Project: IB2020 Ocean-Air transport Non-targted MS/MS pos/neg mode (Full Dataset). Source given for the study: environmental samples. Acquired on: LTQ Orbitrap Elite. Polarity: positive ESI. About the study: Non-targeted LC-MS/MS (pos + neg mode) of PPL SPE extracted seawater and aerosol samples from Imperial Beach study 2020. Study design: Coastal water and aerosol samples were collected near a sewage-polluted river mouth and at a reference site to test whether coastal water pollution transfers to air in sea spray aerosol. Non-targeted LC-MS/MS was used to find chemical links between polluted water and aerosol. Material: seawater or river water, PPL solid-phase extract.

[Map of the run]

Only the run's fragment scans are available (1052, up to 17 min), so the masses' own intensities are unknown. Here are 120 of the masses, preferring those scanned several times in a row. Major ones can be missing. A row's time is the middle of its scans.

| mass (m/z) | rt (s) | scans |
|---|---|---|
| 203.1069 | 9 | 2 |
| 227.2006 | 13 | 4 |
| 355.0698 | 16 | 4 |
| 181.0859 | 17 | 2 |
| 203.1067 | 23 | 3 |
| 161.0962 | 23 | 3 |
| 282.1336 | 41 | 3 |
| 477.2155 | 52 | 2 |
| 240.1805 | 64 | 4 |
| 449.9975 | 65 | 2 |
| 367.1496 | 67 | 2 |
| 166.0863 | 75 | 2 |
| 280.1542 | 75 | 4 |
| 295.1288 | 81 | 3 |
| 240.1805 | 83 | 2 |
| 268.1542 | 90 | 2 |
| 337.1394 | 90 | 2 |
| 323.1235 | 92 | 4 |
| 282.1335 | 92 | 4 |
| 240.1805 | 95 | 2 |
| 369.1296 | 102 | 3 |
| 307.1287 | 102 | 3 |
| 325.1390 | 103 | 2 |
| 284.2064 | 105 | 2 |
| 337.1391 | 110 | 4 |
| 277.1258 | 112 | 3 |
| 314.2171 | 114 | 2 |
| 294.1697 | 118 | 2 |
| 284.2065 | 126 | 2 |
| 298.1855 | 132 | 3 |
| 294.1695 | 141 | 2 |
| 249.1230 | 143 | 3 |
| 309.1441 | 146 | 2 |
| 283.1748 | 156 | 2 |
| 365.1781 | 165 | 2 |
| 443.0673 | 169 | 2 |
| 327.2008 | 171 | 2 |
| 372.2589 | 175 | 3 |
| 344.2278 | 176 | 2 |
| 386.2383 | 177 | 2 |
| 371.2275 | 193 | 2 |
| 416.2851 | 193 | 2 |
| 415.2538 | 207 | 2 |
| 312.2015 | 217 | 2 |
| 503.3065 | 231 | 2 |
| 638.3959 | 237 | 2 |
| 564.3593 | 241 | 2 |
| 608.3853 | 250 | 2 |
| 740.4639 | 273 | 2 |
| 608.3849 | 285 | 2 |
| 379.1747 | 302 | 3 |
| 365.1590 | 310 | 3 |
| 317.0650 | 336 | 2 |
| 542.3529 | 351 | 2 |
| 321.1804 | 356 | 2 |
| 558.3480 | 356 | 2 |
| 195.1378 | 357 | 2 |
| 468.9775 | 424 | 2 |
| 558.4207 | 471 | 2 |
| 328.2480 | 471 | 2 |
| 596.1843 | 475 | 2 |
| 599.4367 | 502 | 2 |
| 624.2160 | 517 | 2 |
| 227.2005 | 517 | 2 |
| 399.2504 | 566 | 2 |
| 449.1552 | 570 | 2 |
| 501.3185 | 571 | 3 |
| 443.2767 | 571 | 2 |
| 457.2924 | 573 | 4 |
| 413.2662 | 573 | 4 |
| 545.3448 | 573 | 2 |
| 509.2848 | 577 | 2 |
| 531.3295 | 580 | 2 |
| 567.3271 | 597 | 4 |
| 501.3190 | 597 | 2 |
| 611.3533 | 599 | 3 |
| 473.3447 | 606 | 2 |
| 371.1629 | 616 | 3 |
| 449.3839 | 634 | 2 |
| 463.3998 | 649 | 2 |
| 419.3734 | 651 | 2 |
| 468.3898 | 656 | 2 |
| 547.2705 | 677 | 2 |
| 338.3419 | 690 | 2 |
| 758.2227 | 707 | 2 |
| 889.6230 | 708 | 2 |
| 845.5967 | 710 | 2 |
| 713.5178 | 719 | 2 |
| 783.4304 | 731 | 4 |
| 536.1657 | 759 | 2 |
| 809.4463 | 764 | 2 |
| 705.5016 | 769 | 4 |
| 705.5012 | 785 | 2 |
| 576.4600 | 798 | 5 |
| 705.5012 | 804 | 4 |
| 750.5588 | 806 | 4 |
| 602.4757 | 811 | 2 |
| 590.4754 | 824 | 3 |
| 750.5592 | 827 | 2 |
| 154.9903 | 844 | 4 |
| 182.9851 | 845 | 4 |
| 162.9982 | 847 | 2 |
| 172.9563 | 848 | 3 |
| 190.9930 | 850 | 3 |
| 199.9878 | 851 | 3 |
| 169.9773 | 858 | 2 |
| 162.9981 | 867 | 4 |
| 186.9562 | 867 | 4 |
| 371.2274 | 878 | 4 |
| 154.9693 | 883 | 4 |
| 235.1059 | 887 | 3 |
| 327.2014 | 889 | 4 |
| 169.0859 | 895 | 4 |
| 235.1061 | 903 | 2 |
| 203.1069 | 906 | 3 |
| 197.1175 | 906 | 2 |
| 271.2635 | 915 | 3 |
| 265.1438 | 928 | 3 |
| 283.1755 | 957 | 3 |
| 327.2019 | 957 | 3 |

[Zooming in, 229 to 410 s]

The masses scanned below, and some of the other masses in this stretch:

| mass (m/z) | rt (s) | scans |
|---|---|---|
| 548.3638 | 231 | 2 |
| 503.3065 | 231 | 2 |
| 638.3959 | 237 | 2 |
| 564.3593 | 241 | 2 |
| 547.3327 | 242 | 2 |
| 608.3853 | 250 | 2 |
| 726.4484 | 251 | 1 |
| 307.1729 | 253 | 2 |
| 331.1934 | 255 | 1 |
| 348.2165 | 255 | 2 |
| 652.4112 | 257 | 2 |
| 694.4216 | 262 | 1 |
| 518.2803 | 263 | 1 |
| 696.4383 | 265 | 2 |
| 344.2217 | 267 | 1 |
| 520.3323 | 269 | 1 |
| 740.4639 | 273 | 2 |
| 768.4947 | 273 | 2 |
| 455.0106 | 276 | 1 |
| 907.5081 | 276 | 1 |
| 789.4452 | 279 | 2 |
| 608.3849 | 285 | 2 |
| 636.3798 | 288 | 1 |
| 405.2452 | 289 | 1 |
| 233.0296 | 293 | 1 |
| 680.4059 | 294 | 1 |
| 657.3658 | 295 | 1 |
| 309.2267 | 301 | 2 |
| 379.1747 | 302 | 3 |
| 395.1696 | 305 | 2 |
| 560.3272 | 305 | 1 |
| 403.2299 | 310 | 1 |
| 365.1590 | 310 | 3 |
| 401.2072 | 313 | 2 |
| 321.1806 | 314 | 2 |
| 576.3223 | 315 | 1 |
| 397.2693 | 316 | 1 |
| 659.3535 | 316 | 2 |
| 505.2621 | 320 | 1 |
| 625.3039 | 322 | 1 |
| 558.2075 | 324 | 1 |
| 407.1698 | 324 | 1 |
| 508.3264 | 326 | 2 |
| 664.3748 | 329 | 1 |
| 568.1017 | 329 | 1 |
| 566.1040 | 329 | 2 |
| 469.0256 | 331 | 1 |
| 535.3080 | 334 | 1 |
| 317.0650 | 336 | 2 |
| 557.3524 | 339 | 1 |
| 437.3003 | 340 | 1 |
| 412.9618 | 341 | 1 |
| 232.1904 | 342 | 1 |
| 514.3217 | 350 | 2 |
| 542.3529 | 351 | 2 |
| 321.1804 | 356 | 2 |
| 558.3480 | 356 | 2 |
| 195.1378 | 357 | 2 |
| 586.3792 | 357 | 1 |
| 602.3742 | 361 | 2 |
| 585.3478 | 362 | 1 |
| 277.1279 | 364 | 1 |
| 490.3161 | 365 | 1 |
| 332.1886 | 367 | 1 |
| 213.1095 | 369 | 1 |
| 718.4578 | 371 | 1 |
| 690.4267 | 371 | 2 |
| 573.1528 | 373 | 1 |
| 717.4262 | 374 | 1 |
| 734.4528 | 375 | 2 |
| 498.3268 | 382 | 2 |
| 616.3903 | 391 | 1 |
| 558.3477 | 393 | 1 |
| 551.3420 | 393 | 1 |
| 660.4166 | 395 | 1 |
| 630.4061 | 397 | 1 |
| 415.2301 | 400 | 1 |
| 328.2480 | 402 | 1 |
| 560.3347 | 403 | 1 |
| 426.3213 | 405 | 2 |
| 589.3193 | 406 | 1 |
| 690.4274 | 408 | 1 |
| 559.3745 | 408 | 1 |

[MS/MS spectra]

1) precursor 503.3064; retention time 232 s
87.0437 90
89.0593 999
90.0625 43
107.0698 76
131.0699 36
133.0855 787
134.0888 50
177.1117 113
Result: Putatively undecaethylene glycol (C22H46O12, [M+H]+): OCCOCCOCCOCCOCCOCCOCCOCCOCCOCCOCCO. Class: Organic oxygen compounds / Organooxygen compounds.
Peak formulas, by exact mass:
- m/z 177.1117 C8H17O4+ from *CCOCCOCCOCCO
- m/z 133.0855 C6H13O3+ from *CCOCCOCCO
- m/z 131.0699 C6H11O3+
- m/z 107.0698 C4H11O3+ from *OCCOCCO
- m/z 89.0593 C4H9O2+ from *CCOCCO
- m/z 87.0437 C4H7O2+

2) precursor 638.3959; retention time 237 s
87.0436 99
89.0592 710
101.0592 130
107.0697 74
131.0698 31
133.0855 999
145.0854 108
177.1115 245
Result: C27H60NO15+; most likely C27H56O15 as [M+NH4]+. No structure assigned. Likely class: Glycerolipids.
Ranked candidates for C27H56O15 [M+NH4]+:
- OCCOCCOCCOCCOCCOCCOCCOCCOCCOCCOCCOCOCCOCCO, p=11%
- OCCOCCOCCOCCOCCOCCOCC(O)COCCOCCOCCOCCOCCOCCO (in silico), p=10%
- other, p=79%
Peak formulas, by exact mass:
- m/z 177.1115 C8H17O4+
- m/z 145.0854 C7H13O3+
- m/z 133.0855 C6H13O3+
- m/z 107.0697 C4H11O3+
- m/z 101.0592 C5H9O2+
- m/z 89.0592 C4H9O2+
- m/z 87.0436 C4H7O2+

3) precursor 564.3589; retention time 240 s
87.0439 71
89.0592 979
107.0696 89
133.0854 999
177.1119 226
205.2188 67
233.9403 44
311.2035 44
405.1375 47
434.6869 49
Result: dodecaethylene glycol, OCCOCCOCCOCCOCCOCCOCCOCCOCCOCCOCCOCCO; C24H50O13, [M+NH4]+. No standard was run. Likely class: Organooxygen compounds.
Ranked candidates for C24H50O13 [M+NH4]+:
- dodecaethylene glycol, OCCOCCOCCOCCOCCOCCOCCOCCOCCOCCOCCOCCO, p=94%
- other, p=6%
Peak formulas, by exact mass:
- m/z 177.1119 C8H17O4+ from *CCOCCOCCOCCO
- m/z 133.0854 C6H13O3+ from *CCOCCOCCO
- m/z 107.0696 C4H11O3+ from *OCCOCCO
- m/z 89.0592 C4H9O2+ from *CCOCCO
- m/z 87.0439 C4H7O2+

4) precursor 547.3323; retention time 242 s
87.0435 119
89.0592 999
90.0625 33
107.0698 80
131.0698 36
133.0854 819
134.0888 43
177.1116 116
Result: Comes out with scan 3, and the two masses fit one molecule, C24H50O13, as [M+NH4]+ there and [M+H]+ here. [M+H]+ of C24H50O13, probably dodecaethylene glycol, OCCOCCOCCOCCOCCOCCOCCOCCOCCOCCOCCOCCO. Likely class: Organooxygen compounds.
Ranked candidates for C24H50O13 [M+H]+:
- dodecaethylene glycol, OCCOCCOCCOCCOCCOCCOCCOCCOCCOCCOCCOCCO, p=84%
- other, p=16%
Peak formulas, by exact mass:
- m/z 177.1116 C8H17O4+ from *CCOCCOCCOCCO
- m/z 133.0854 C6H13O3+ from *CCOCCOCCO
- m/z 107.0698 C4H11O3+ from *OCCOCCO
- m/z 89.0592 C4H9O2+ from *CCOCCO
- m/z 87.0435 C4H7O2+

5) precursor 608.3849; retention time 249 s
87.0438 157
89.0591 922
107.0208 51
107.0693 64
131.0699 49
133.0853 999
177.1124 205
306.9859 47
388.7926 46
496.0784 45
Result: HO-PEG13-OH, OCCOCCOCCOCCOCCOCCOCCOCCOCCOCCOCCOCCOCCO; C26H54O14, [M+NH4]+. No standard was run. Likely class: Organooxygen compounds.
Ranked candidates for C26H54O14 [M+NH4]+:
- HO-PEG13-OH, OCCOCCOCCOCCOCCOCCOCCOCCOCCOCCOCCOCCOCCO, p=95%
- other, p=5%
Peak formulas, by exact mass:
- m/z 177.1124 C8H17O4+ from *CCOCCOCCOCCO
- m/z 133.0853 C6H13O3+ from *CCOCCOCCO
- m/z 131.0699 C6H11O3+
- m/z 107.0693 C4H11O3+ from *OCCOCCO
- m/z 89.0591 C4H9O2+ from *CCOCCO
- m/z 87.0438 C4H7O2+

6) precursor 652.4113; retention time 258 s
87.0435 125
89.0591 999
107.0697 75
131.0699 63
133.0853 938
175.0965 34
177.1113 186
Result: Formula C28H58O15, ion [M+NH4]+. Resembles HO-PEG14-OH (OCCOCCOCCOCCOCCOCCOCCOCCOCCOCCOCCOCCOCCOCCO) but not peak for peak; possibly an isomer.
Peak formulas, by exact mass:
- m/z 177.1113 C8H17O4+
- m/z 175.0965 C8H15O4+
- m/z 133.0853 C6H13O3+
- m/z 131.0699 C6H11O3+
- m/z 89.0591 C4H9O2+
- m/z 87.0435 C4H7O2+

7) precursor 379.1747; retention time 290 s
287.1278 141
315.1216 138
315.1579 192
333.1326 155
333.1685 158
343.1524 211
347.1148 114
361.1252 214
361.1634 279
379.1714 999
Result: C20H27O7+; most likely C20H26O7 as [M+H]+. No structure assigned.
Peak formulas, by exact mass:
- m/z 379.1714 C20H27O7+ precursor
- m/z 361.1634 C20H25O6+ loss of H2O
- m/z 343.1524 C20H23O5+ loss of 2 H2O
- m/z 333.1685 C19H25O5+ loss of CH2O2
- m/z 333.1326 C18H21O6+ loss of C2H6O
- m/z 315.1579 C19H23O4+ loss of CH2O2 + H2O
- m/z 315.1216 C18H19O5+
- m/z 287.1278 C17H19O4+ loss of C3H8O3

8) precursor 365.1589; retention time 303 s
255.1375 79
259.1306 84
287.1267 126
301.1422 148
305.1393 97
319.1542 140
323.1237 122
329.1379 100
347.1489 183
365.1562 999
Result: C19H25O7+; most likely C19H24O7 as [M+H]+. No structure assigned.
Peak formulas, by exact mass:
- m/z 365.1562 C19H25O7+ precursor
- m/z 347.1489 C19H23O6+ loss of H2O
- m/z 329.1379 C19H21O5+ loss of 2 H2O
- m/z 319.1542 C18H23O5+ loss of CH2O2
- m/z 301.1422 C18H21O4+ loss of CH2O2 + H2O
- m/z 287.1267 C17H19O4+ loss of C2H6O3
- m/z 259.1306 C16H19O3+
- m/z 255.1375 C17H19O2+

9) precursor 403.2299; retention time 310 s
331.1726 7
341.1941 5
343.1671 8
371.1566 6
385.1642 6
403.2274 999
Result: Ion formula probably C18H36NaO8+.

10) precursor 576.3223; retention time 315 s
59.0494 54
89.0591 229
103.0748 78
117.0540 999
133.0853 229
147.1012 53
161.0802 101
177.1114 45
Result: C24H50NO14+; most likely C24H46O14 as [M+NH4]+. No structure assigned. Likely class: Carboxylic acids and derivatives.
Ranked candidates for C24H46O14 [M+NH4]+:
- O=C(O)CCOCCOCCOCCOCCOCCOCCOCCOCCOCCOCCC(=O)O, p=24%
- COC(=O)COCCOCCOCCOCCOCCOCCOCCOCCOCCOCC(=O)OC, p=22%
- other, p=54%
Peak formulas, by exact mass:
- m/z 177.1114 C8H17O4+
- m/z 161.0802 C7H13O4+
- m/z 147.1012 C7H15O3+
- m/z 133.0853 C6H13O3+
- m/z 117.0540 C5H9O3+
- m/z 103.0748 C5H11O2+
- m/z 89.0591 C4H9O2+
- m/z 59.0494 C3H7O+

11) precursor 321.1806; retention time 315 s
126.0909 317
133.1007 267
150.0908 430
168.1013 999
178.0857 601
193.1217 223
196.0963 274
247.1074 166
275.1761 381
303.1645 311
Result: Composition C17H25N2O4+; not identified further.
Peak formulas, by exact mass:
- m/z 247.1074 C13H15N2O3+ loss of C4H10O
- m/z 196.0963 C10H14NO3+
- m/z 193.1217 C12H17O2+
- m/z 178.0857 C10H12NO2+
- m/z 168.1013 C9H14NO2+
- m/z 150.0908 C9H12NO+
- m/z 133.1007 C10H13+
- m/z 126.0909 C7H12NO+

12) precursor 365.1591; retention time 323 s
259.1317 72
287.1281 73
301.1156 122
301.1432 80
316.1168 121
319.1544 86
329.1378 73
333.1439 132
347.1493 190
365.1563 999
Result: C19H25O7+; most likely C19H24O7 as [M+H]+. No structure assigned.
Peak formulas, by exact mass:
- m/z 365.1563 C19H25O7+ precursor
- m/z 347.1493 C19H23O6+ loss of H2O
- m/z 329.1378 C19H21O5+ loss of 2 H2O
- m/z 319.1544 C18H23O5+ loss of CH2O2
- m/z 301.1432 C18H21O4+ loss of CH2O2 + H2O
- m/z 287.1281 C17H19O4+ loss of C2H6O3
- m/z 259.1317 C16H19O3+

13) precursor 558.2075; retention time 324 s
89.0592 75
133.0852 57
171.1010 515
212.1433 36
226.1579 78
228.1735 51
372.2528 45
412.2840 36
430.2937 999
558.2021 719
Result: Low-mass fragments fit 171.1010 C9H15O3+, 89.0592 C4H9O2+.

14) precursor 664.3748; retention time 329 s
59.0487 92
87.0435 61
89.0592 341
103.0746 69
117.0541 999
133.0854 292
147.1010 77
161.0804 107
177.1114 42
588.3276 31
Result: C28H58NO16+; most likely C28H54O16 as [M+NH4]+. No structure assigned. Likely class: Carboxylic acids and derivatives.
Ranked candidates for C28H54O16 [M+NH4]+:
- COC(=O)COCCOCCOCCOCCOCCOCCOCCOCCOCCOCCOCCOCC(=O)OC, p=46%
- O=C(O)CCOCCOCCOCCOCCOCCOCCOCCOCCOCCOCCOCCOCCC(=O)O, p=20%
- other, p=34%
Peak formulas, by exact mass:
- m/z 177.1114 C8H17O4+
- m/z 161.0804 C7H13O4+
- m/z 147.1010 C7H15O3+
- m/z 133.0854 C6H13O3+
- m/z 117.0541 C5H9O3+
- m/z 103.0746 C5H11O2+
- m/z 89.0592 C4H9O2+
- m/z 87.0435 C4H7O2+
- m/z 59.0487 C3H7O+

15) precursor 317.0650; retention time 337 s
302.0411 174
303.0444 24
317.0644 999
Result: Composition C16H13O7+; not identified further. Likely class: Flavonoids.
Peak formulas, by exact mass:
- m/z 317.0644 C16H13O7+ precursor
- m/z 302.0411 C15H10O7+•

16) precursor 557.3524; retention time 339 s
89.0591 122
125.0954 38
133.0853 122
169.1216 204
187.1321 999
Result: Composition C26H53O12+; not identified further.
Peak formulas, by exact mass:
- m/z 187.1321 C10H19O3+
- m/z 169.1216 C10H17O2+
- m/z 133.0853 C6H13O3+
- m/z 89.0591 C4H9O2+

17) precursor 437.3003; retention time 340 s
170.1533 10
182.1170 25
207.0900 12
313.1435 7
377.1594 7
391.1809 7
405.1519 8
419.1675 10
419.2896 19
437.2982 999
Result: Mass differences fit H2O to 419.2896. Tentative formulas, best first: C24H41N2O5+, score 0.78. The first would be C24H40N2O5 as [M+H]+. Under C24H41N2O5+: fragments: 419.2896 C24H39N2O4+, 207.0900 C14H11N2+, 182.1170 C10H16NO2+, 170.1533 C10H20NO+.

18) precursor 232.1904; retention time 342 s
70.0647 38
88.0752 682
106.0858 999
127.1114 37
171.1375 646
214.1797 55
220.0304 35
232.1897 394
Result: C12H26NO3+; most likely C12H25NO3 as [M+H]+. No structure assigned. Likely class: Fatty Acyls.
Ranked candidates for C12H25NO3 [M+H]+:
- N,N-bis(2-hydroxyethyl)octanamide, CCCCCCCC(=O)N(CCO)CCO, p=41%
- 2-(2-hydroxyethylamino)ethyl octanoate, CCCCCCCC(=O)OCCNCCO, p=20%
- other, p=39%
Peak formulas, by exact mass:
- m/z 232.1897 C12H26NO3+ precursor
- m/z 214.1797 C12H24NO2+ loss of H2O
- m/z 171.1375 C10H19O2+ loss of C2H7NO
- m/z 106.0858 C4H12NO2+
- m/z 88.0752 C4H10NO+

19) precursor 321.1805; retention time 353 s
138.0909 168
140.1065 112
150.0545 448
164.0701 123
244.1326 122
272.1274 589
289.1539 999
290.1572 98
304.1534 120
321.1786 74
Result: C17H25N2O4+; most likely C17H24N2O4 as [M+H]+. No structure assigned.
Peak formulas, by exact mass:
- m/z 321.1786 C17H25N2O4+ precursor
- m/z 304.1534 C17H22NO4+ loss of NH3
- m/z 289.1539 C16H21N2O3+ loss of CH4O
- m/z 272.1274 C16H18NO3+
- m/z 244.1326 C15H18NO2+ loss of C2H7NO2
- m/z 164.0701 C9H10NO2+
- m/z 150.0545 C8H8NO2+
- m/z 140.1065 C8H14NO+
- m/z 138.0909 C8H12NO+

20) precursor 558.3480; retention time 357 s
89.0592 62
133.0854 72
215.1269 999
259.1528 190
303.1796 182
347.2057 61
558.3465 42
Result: C25H52NO12+; most likely C25H48O12 as [M+NH4]+. No structure assigned.
Ranked candidates for C25H48O12 [M+NH4]+:
- O=C(O)CCCCCCCC(=O)OCCOCCOCCOCCOCCOCCOCCOCCO (in silico), p=13%
- O=C(CCCCCCCC(=O)OCCOCCOCCOCCO)OCCOCCOCCOCCO (in silico), p=9%
- other, p=78%
Peak formulas, by exact mass:
- m/z 558.3465 C25H52NO12+ precursor
- m/z 303.1796 C15H27O6+
- m/z 259.1528 C13H23O5+
- m/z 215.1269 C11H19O4+
- m/z 133.0854 C6H13O3+
- m/z 89.0592 C4H9O2+

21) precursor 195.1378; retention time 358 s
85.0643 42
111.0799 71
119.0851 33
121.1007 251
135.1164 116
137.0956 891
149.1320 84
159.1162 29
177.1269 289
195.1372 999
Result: Composition C12H19O2+; not identified further.
Peak formulas, by exact mass:
- m/z 195.1372 C12H19O2+ precursor
- m/z 177.1269 C12H17O+ loss of H2O
- m/z 149.1320 C11H17+ loss of CH2O2
- m/z 137.0956 C9H13O+ loss of C3H6O
- m/z 135.1164 C10H15+ loss of C2H4O2
- m/z 121.1007 C9H13+ loss of C3H6O2
- m/z 111.0799 C7H11O+ loss of C5H8O
- m/z 85.0643 C5H9O+

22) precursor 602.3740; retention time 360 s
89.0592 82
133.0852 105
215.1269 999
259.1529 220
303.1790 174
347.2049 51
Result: C27H56NO13+; most likely C27H52O13 as [M+NH4]+. No structure assigned.
Ranked candidates for C27H52O13 [M+NH4]+:
- O=C(O)CCCCCCCC(=O)OCCOCCOCCOCCOCCOCCOCCOCCOCCO (in silico), p=15%
- O=C(CCCCCCCC(=O)OCCOCCOCCOCCOCCO)OCCOCCOCCOCCO (in silico), p=7%
- other, p=78%
Peak formulas, by exact mass:
- m/z 303.1790 C15H27O6+
- m/z 259.1529 C13H23O5+
- m/z 215.1269 C11H19O4+
- m/z 133.0852 C6H13O3+
- m/z 89.0592 C4H9O2+

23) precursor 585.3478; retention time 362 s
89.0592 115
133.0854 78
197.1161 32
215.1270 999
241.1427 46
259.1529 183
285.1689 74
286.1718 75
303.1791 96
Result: Elutes with scan 22, and together they fit one molecule, C27H52O13, as [M+NH4]+ there and [M+H]+ here. That would make the ion C27H53O13+.
Peak formulas, by exact mass:
- m/z 303.1791 C15H27O6+
- m/z 285.1689 C15H25O5+
- m/z 259.1529 C13H23O5+
- m/z 241.1427 C13H21O4+
- m/z 215.1270 C11H19O4+
- m/z 133.0854 C6H13O3+
- m/z 89.0592 C4H9O2+

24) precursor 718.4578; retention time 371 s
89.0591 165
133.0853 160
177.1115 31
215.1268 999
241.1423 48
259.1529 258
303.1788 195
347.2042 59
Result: C33H68NO15+; most likely C33H64O15 as [M+NH4]+. No structure assigned.
Peak formulas, by exact mass:
- m/z 347.2042 C17H31O7+
- m/z 303.1788 C15H27O6+
- m/z 259.1529 C13H23O5+
- m/z 241.1423 C13H21O4+
- m/z 215.1268 C11H19O4+
- m/z 133.0853 C6H13O3+
- m/z 89.0591 C4H9O2+

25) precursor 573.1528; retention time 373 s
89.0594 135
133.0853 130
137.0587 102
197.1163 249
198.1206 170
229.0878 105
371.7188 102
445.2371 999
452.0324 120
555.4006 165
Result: Low-mass fragments fit 89.0594 C4H9O2+.

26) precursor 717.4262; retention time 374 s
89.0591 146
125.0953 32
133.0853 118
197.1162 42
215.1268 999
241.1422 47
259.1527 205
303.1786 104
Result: Composition C33H65O16+; not identified further.
Peak formulas, by exact mass:
- m/z 303.1786 C15H27O6+
- m/z 259.1527 C13H23O5+
- m/z 241.1422 C13H21O4+
- m/z 215.1268 C11H19O4+
- m/z 197.1162 C11H17O3+
- m/z 133.0853 C6H13O3+
- m/z 89.0591 C4H9O2+

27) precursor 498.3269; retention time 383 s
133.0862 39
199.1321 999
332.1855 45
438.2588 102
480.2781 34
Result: Ion formula probably C23H48NO10+. Another ion of the same compound would help confirm this.
Peak formulas, by exact mass:
- m/z 199.1321 C11H19O3+

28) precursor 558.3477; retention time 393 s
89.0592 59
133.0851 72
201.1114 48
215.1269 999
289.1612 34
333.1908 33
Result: C25H52NO12+; most likely C25H48O12 as [M+NH4]+. No structure assigned.
Ranked candidates for C25H48O12 [M+NH4]+:
- O=C(O)CCCCCCCC(=O)OCCOCCOCCOCCOCCOCCOCCOCCO (in silico), p=6%
- CC=C(C)C(=O)OCCOCCOCCOCCOCCOCCOCCOCCOCCOCCO, p=4%
- other, p=90%
Peak formulas, by exact mass:
- m/z 215.1269 C11H19O4+
- m/z 201.1114 C10H17O4+
- m/z 133.0851 C6H13O3+
- m/z 89.0592 C4H9O2+

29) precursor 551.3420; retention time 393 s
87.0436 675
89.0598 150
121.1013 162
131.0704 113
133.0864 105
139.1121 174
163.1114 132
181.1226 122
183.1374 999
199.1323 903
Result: Tentative formulas, best first: C27H51O11+, score 0.68. The first would be C27H50O11 as [M+H]+. Under C27H51O11+: fragment formulas: 199.1323 C11H19O3+, 183.1374 C11H19O2+, 181.1226 C11H17O2+, 163.1114 C11H15O+, 139.1121 C9H15O+, 133.0864 C6H13O3+, 131.0704 C6H11O3+, 121.1013 C9H13+, 89.0598 C4H9O2+, 87.0436 C4H7O2+.

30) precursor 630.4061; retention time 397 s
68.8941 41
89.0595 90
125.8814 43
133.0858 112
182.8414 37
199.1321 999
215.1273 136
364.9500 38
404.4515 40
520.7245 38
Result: C29H60NO13+; most likely C29H56O13 as [M+NH4]+. No structure assigned. A better scan would help confirm this.
Peak formulas, by exact mass:
- m/z 215.1273 C11H19O4+
- m/z 199.1321 C11H19O3+
- m/z 133.0858 C6H13O3+
- m/z 89.0595 C4H9O2+

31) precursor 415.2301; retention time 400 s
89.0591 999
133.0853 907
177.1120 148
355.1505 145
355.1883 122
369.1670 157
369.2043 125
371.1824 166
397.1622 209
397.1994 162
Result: Low-mass fragments fit 89.0591 C4H9O2+.

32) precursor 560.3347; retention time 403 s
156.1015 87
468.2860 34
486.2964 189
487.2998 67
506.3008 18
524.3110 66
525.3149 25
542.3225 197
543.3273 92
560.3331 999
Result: Mass differences fit H2O to 542.3225, 2 H2O to 524.3110. Low-mass fragments fit 156.1015 C8H14NO2+.

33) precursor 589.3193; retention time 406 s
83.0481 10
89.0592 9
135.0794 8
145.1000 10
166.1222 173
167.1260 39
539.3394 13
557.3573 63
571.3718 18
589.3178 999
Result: Low-mass fragments fit 166.1222 C10H16NO+, 145.1000 C11H13+, 89.0592 C4H9O2+.

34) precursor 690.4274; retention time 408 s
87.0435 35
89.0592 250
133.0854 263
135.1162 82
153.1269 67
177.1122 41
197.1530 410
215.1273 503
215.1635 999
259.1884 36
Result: C31H64NO15+; most likely C31H60O15 as [M+NH4]+. No structure assigned. A better scan would help confirm this.
Ranked candidates for C31H60O15 [M+NH4]+:
- COC(=O)CCCCCCC(=O)OCCOCCOCCOCCOCCOCCOCCOCCOCCOCCOCCO (in silico), p=13%
- other, p=87%
Peak formulas, by exact mass:
- m/z 215.1635 C12H23O3+
- m/z 215.1273 C11H19O4+
- m/z 197.1530 C12H21O2+
- m/z 177.1122 C8H17O4+
- m/z 153.1269 C10H17O+
- m/z 135.1162 C10H15+
- m/z 133.0854 C6H13O3+
- m/z 89.0592 C4H9O2+

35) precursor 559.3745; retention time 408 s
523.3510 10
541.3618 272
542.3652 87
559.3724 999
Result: Ion formula probably C32H51N2O6+.
Ranked candidates for C32H50N2O6 [M+H]+:
- CC1CC(C)CC(C)C(O)C(C#N)=CC=CCC(C2CCCC2C(=O)N2CCOCC2)OC(=O)CC(O)C(C)C1, p=12%
- CC1(C)CC(C(CC(=O)O)NC(=O)CON=C2C=C3CCC4C(CCC5(C)C4CCC5(C)O)C3(C)CC2)CCO1, p=4%
- other, p=84%
Peak formulas, by exact mass:
- m/z 559.3724 C32H51N2O6+ precursor
- m/z 541.3618 C32H49N2O5+ loss of H2O

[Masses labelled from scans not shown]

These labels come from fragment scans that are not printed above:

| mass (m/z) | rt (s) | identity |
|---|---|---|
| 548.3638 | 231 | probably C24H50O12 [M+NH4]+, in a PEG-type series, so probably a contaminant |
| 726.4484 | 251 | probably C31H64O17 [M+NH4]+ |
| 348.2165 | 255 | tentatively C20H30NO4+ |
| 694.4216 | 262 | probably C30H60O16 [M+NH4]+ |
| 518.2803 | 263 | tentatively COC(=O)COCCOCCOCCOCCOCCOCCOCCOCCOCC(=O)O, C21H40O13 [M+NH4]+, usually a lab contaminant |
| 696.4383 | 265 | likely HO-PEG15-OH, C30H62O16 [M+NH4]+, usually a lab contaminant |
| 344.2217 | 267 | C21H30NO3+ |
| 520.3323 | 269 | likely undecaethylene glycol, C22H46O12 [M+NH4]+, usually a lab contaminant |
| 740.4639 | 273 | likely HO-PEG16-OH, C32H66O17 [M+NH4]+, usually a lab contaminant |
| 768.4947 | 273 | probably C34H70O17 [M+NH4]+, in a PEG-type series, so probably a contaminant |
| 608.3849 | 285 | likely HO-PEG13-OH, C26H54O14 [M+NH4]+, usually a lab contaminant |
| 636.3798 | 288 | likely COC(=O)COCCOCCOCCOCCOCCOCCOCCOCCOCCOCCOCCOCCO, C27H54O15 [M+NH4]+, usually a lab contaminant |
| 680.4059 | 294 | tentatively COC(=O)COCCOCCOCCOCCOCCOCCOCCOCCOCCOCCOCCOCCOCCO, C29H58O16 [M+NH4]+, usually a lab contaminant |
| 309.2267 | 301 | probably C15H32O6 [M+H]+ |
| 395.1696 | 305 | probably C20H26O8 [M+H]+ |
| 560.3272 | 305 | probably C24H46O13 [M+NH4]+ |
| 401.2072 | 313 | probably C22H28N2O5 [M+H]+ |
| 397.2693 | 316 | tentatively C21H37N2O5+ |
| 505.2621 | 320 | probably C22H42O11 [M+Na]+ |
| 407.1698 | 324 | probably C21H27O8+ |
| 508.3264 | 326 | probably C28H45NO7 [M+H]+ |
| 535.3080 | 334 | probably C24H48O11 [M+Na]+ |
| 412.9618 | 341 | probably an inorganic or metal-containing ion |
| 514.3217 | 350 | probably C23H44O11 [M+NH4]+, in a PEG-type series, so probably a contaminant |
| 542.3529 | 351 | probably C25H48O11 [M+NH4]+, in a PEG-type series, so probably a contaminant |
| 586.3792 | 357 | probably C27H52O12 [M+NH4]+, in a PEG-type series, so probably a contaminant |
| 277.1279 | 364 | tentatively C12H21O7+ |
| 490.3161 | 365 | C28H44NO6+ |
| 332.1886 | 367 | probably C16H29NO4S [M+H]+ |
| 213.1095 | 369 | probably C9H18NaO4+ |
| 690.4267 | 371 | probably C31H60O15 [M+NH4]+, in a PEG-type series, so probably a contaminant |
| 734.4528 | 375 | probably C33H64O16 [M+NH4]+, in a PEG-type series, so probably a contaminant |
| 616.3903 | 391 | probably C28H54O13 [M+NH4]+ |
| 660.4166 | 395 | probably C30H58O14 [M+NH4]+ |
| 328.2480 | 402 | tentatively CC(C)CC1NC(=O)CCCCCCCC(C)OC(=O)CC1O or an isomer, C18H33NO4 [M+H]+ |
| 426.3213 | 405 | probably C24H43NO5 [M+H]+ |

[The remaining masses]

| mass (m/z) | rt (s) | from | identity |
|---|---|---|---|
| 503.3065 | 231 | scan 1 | putatively undecaethylene glycol, C22H46O12 [M+H]+, usually a lab contaminant |
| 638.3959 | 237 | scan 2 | probably C27H56O15 [M+NH4]+ |
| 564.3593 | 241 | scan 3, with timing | probably [M+NH4]+ of the molecule that gives 547.3327 (likely dodecaethylene glycol), usually a lab contaminant |
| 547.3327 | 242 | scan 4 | likely dodecaethylene glycol, C24H50O13 [M+H]+, usually a lab contaminant |
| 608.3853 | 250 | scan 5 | HO-PEG13-OH, C26H54O14 [M+NH4]+, usually a lab contaminant |
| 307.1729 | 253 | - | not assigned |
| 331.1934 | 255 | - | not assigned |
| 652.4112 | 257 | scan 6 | tentatively HO-PEG14-OH or an isomer, C28H58O15 [M+NH4]+, usually a lab contaminant |
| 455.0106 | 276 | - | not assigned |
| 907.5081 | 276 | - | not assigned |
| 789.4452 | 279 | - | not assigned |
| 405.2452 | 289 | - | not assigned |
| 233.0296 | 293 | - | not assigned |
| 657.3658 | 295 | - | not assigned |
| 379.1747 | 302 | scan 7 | probably C20H26O7 [M+H]+ |
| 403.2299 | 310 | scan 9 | tentatively C18H36NaO8+ |
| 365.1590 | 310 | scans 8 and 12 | probably C19H24O7 [M+H]+ |
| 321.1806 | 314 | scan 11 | C17H25N2O4+ |
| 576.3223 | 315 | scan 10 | probably C24H46O14 [M+NH4]+ |
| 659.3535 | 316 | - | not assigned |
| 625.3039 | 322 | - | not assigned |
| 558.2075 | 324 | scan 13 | not assigned |
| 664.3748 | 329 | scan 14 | probably C28H54O16 [M+NH4]+ |
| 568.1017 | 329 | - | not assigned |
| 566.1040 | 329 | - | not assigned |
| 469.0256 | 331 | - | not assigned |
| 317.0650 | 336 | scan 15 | C16H13O7+ |
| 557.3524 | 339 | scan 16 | C26H53O12+ |
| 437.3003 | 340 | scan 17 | not assigned |
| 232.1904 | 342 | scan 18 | probably C12H25NO3 [M+H]+ |
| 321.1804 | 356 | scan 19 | probably C17H24N2O4 [M+H]+ |
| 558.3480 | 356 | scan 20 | probably C25H48O12 [M+NH4]+, in a PEG-type series, so probably a contaminant |
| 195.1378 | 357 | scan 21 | C12H19O2+ |
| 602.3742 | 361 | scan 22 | probably C27H52O13 [M+NH4]+, in a PEG-type series, so probably a contaminant |
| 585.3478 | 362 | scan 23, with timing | probably [M+H]+ of the molecule that gives 602.3742 (C27H52O13), in a PEG-type series, so probably a contaminant |
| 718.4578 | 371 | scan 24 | probably C33H64O15 [M+NH4]+, in a PEG-type series, so probably a contaminant |
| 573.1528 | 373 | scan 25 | not assigned |
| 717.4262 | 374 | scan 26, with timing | probably [M+H]+ of the molecule that gives 734.4528 (C33H64O16), in a PEG-type series, so probably a contaminant |
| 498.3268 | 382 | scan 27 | tentatively C23H48NO10+, in a PEG-type series, so probably a contaminant |
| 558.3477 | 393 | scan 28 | probably C25H48O12 [M+NH4]+, in a PEG-type series, so probably a contaminant |
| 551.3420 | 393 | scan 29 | not assigned |
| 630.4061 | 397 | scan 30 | probably C29H56O13 [M+NH4]+, in a PEG-type series, so probably a contaminant |
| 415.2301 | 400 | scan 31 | not assigned |
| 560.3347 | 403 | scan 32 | not assigned |
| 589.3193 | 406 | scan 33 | not assigned |
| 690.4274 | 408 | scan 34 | probably C31H60O15 [M+NH4]+, in a PEG-type series, so probably a contaminant |
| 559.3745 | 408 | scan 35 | tentatively C32H51N2O6+ |

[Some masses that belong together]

- At 242 s, 2 masses probably come from one molecule, likely dodecaethylene glycol (C24H50O13), usually a lab contaminant: 547.3327 [M+H]+ and 564.3593 [M+NH4]+.
- At 361 s, 2 masses probably come from one molecule, C27H52O13, in a PEG-type series, so probably a contaminant: 602.3742 [M+NH4]+ and 585.3478 [M+H]+.
- At 375 s, 2 masses probably come from one molecule, C33H64O16, in a PEG-type series, so probably a contaminant: 734.4528 [M+NH4]+ and 717.4262 [M+H]+.